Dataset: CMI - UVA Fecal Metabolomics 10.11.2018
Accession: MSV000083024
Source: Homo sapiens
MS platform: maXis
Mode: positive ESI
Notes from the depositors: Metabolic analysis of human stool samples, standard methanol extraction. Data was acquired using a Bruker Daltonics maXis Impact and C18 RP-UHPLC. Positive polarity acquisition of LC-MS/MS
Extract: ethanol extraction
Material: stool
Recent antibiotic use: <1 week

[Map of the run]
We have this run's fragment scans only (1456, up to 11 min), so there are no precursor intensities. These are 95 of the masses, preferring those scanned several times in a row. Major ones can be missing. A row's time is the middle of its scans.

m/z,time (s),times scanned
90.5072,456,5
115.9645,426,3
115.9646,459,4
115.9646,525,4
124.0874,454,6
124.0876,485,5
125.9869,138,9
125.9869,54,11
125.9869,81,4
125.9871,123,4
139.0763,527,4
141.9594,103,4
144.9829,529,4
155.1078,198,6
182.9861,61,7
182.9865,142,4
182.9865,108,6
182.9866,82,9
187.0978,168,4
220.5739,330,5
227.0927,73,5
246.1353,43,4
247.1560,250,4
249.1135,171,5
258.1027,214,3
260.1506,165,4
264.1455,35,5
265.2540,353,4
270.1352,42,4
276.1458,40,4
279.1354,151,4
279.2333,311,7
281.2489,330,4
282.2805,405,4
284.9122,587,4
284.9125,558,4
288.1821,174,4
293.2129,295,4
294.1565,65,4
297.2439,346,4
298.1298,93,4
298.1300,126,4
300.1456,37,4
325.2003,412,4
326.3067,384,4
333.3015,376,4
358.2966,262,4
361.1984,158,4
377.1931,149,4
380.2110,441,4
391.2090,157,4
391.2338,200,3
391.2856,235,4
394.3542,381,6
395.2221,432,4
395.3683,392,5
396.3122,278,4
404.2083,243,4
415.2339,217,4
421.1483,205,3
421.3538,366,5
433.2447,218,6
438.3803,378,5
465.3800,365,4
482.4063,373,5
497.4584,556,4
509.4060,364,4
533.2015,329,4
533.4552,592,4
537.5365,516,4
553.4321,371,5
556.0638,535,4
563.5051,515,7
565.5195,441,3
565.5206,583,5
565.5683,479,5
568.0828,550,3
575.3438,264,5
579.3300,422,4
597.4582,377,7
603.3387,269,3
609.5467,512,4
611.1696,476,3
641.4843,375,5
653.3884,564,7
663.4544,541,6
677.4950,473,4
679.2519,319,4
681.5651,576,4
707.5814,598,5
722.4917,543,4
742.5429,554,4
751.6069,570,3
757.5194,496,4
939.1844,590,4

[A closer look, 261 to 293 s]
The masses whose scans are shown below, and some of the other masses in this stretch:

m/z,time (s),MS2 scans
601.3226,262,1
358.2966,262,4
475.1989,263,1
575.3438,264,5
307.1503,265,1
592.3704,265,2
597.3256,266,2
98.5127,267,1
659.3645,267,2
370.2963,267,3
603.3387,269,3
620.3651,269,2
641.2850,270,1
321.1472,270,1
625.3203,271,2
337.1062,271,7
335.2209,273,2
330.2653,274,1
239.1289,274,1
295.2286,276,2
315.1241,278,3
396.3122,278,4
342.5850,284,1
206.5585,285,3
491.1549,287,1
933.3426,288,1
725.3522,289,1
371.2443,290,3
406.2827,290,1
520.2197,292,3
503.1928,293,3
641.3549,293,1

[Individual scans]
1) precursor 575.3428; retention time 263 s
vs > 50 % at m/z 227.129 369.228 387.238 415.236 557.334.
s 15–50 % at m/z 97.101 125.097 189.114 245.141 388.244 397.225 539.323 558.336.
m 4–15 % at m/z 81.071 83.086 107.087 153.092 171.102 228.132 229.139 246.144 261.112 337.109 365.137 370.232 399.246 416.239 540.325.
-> Tentative composition C29H51O11+.
Assigned peaks:
m/z 557.334 C29H49O10+ (H2O lost)
m/z 539.323 C29H47O9+ (2 H2O lost)
m/z 415.236 C21H35O8+
m/z 397.225 C21H33O7+
m/z 387.238 C20H35O7+
m/z 369.228 C20H33O6+
m/z 261.112 C15H17O4+
m/z 245.141 C12H21O5+
m/z 227.129 C12H19O4+
m/z 189.114 C9H17O4+
m/z 171.102 C9H15O3+
m/z 153.092 C9H13O2+
m/z 125.097 C8H13O+
m/z 107.087 C8H11+
m/z 97.101 C7H13+
m/z 83.086 C6H11+
m/z 81.071 C6H9+

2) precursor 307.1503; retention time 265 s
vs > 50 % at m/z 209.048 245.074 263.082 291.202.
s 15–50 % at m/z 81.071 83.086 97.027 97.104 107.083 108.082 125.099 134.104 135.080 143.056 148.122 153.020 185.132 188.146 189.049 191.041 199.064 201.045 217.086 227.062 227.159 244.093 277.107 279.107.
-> Small ions: 108.082 C7H10N+, 83.086 C6H11+, 81.071 C6H9+. Formula: undetermined. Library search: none.

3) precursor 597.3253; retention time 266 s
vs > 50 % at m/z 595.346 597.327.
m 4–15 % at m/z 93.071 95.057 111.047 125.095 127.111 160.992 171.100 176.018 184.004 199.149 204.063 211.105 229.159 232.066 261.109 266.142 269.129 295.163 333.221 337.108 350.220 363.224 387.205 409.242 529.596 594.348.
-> Tentative composition C29H50NaO11+. Another ion of the same compound would help confirm this.

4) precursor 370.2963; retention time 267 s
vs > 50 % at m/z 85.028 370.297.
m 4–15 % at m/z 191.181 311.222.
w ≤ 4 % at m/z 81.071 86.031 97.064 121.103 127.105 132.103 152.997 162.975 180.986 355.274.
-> The ion is C21H40NO4+. A better scan would help confirm this.
Assigned peaks:
m/z 370.297 C21H40NO4+ precursor
m/z 311.222 C18H31O4+ (C3H9N lost)
m/z 191.181 C14H23+
m/z 85.028 C4H5O2+

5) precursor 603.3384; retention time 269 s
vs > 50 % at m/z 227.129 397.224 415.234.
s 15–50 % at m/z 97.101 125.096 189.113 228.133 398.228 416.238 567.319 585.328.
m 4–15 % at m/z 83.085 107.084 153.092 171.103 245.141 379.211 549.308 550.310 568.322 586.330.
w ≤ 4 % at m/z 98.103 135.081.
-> Tentative composition C30H51O12+.
Assigned peaks:
m/z 585.328 C30H49O11+ (H2O lost)
m/z 567.319 C30H47O10+ (2 H2O lost)
m/z 549.308 C30H45O9+ (3 H2O lost)
m/z 415.234 C21H35O8+
m/z 397.224 C21H33O7+
m/z 245.141 C12H21O5+
m/z 227.129 C12H19O4+
m/z 189.113 C9H17O4+
m/z 171.103 C9H15O3+
m/z 153.092 C9H13O2+
m/z 125.096 C8H13O+
m/z 97.101 C7H13+

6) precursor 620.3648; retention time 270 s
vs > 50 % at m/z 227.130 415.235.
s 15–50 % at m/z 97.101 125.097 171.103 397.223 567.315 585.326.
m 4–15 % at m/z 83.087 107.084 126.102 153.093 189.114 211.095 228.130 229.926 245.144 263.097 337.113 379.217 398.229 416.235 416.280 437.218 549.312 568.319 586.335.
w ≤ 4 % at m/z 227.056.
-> Tentative composition C30H54NO12+.
Assigned peaks:
m/z 586.335 C30H50O11+•
m/z 549.312 C30H45O9+
m/z 415.235 C21H35O8+
m/z 397.223 C21H33O7+
m/z 337.113 C13H21O10+
m/z 227.130 C12H19O4+
m/z 189.114 C9H17O4+
m/z 171.103 C9H15O3+
m/z 153.093 C9H13O2+
m/z 125.097 C8H13O+
m/z 97.101 C7H13+

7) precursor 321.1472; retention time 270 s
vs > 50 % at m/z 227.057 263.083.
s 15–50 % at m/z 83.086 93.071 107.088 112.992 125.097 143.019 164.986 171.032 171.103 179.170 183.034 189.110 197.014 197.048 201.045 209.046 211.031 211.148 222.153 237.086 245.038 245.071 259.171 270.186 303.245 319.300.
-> Tentative composition C16H21N2O5+. The call may need more than this one scan. Some main peaks are unassigned, so the spectrum may be mixed.

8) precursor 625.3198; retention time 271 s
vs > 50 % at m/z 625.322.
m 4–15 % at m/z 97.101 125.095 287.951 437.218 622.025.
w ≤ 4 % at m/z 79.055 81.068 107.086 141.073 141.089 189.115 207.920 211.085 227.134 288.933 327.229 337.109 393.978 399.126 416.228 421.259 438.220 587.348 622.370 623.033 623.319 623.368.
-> Tentative composition C30H50NaO12+. A better scan would help confirm this.

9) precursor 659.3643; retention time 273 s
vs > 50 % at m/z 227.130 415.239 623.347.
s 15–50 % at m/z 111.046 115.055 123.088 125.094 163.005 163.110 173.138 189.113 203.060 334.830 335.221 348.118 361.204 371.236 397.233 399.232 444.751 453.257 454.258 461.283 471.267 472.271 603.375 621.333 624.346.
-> Small ions: 115.055 C9H7+. Formula: undetermined. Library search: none.

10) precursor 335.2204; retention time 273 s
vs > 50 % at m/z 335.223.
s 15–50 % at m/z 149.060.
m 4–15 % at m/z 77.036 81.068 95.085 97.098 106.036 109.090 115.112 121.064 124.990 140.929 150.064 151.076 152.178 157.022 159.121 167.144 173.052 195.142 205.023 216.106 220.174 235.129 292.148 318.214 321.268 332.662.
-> Tentative composition C18H32NaO4+.

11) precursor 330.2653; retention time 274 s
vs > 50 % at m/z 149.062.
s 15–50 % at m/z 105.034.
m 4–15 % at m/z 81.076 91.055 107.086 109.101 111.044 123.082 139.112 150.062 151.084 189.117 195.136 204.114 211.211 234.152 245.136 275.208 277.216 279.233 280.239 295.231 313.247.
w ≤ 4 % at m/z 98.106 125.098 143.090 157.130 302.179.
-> Tentative composition C18H36NO4+. Some main peaks are unassigned, so the spectrum may be mixed.

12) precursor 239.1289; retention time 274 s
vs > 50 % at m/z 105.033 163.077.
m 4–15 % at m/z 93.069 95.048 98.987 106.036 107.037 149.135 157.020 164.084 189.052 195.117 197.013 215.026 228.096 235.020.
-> The ion is C13H19O4+. A better scan would help confirm this.

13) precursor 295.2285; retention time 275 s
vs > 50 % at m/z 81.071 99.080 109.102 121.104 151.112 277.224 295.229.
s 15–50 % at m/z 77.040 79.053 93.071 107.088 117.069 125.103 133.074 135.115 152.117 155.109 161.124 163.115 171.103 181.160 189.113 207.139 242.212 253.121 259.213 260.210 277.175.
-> The ion is C18H31O3+. Some main peaks are unassigned, so the spectrum may be mixed.

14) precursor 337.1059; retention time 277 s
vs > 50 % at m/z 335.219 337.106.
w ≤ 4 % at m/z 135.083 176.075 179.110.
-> Tentative composition C18H18NaO5+. Another ion of the same compound would help confirm this.

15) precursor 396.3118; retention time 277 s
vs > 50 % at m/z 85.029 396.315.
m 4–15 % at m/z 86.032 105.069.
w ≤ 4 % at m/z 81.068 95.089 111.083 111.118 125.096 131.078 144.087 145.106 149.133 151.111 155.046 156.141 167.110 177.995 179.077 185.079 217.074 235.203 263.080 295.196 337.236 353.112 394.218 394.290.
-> Tentative composition C23H42NO4+. Likely class: Fatty Acyls.
Assigned peaks:
m/z 396.315 C23H42NO4+ precursor
m/z 125.096 C8H13O+
m/z 111.118 C8H15+
m/z 85.029 C4H5O2+

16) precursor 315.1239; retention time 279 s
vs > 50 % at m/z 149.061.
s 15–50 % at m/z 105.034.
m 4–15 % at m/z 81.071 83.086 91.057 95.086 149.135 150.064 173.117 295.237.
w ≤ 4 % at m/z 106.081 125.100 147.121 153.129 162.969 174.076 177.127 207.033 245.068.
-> [M+H]+ of C18H18O5; a weak lead is Diethylene glycol dibenzoate, O=C(OCCOCCOC(=O)c1ccccc1)c1ccccc1 or something close to it.
Candidates for C18H18O5 [M+H]+, with the chance of each:
Diethylene glycol dibenzoate, O=C(OCCOCCOC(=O)c1ccccc1)c1ccccc1: 0.43
other: 0.57
Assigned peaks:
m/z 149.061 C9H9O2+
m/z 105.034 C7H5O+
m/z 95.086 C7H11+
m/z 83.086 C6H11+
m/z 81.071 C6H9+

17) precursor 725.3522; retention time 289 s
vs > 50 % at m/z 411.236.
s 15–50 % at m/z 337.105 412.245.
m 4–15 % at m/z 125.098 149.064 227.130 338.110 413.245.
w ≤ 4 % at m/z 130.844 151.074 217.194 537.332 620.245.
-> Tentative composition C38H54NaO12+.
Assigned peaks:
m/z 411.236 C20H36NaO7+
m/z 125.098 C8H13O+

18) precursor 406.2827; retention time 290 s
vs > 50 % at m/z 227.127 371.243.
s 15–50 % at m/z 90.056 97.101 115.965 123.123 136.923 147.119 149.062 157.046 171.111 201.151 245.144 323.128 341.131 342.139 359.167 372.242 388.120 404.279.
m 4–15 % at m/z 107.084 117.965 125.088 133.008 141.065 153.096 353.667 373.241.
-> Small ions: 97.101 C7H13+, 90.056 C3H8NO2+. Formula: undetermined. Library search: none.

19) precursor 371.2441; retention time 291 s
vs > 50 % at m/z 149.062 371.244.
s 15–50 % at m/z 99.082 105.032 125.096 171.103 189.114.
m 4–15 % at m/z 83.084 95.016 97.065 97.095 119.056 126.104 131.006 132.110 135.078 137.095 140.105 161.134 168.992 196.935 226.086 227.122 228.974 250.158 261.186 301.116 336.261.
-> Tentative composition C20H35O6+. A better scan would help confirm this.

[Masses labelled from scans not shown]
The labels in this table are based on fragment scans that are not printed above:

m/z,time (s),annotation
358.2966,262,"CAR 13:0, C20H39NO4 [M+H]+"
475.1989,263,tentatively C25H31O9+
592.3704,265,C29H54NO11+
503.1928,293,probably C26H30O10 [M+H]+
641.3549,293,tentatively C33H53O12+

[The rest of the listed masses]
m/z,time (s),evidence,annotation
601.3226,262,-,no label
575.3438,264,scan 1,tentatively C29H51O11+
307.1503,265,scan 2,no label
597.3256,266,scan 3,tentatively C29H50NaO11+
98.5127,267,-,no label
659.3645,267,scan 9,no label
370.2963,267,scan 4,probably C21H40NO4+
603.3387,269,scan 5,tentatively C30H51O12+
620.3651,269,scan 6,tentatively C30H54NO12+
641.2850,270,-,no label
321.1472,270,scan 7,tentatively C16H21N2O5+ (the spectrum may be mixed)
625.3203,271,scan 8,tentatively C30H50NaO12+
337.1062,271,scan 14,tentatively C18H18NaO5+
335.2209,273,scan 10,tentatively C18H32NaO4+
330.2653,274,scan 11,tentatively C18H36NO4+ (the spectrum may be mixed)
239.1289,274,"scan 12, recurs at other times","probably C13H19O4+ (perhaps background, or a peak's tail)"
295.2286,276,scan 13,probably C18H31O3+ (the spectrum may be mixed)
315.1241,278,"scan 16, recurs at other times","tentatively Diethylene glycol dibenzoate or an isomer, C18H18O5 [M+H]+, usually a lab contaminant (perhaps background, or a peak's tail)"
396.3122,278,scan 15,tentatively C23H42NO4+
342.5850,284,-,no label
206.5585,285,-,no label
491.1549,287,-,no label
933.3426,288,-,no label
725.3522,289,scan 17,tentatively C38H54NaO12+
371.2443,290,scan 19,tentatively C20H35O6+
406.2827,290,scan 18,no label
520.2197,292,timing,probably [M+NH4]+ of the molecule that gives 503.1928 (C26H30O10)

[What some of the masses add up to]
- At 293 s, 2 masses probably come from one molecule, C26H30O10: 503.1928 [M+H]+ and 520.2197 [M+NH4]+.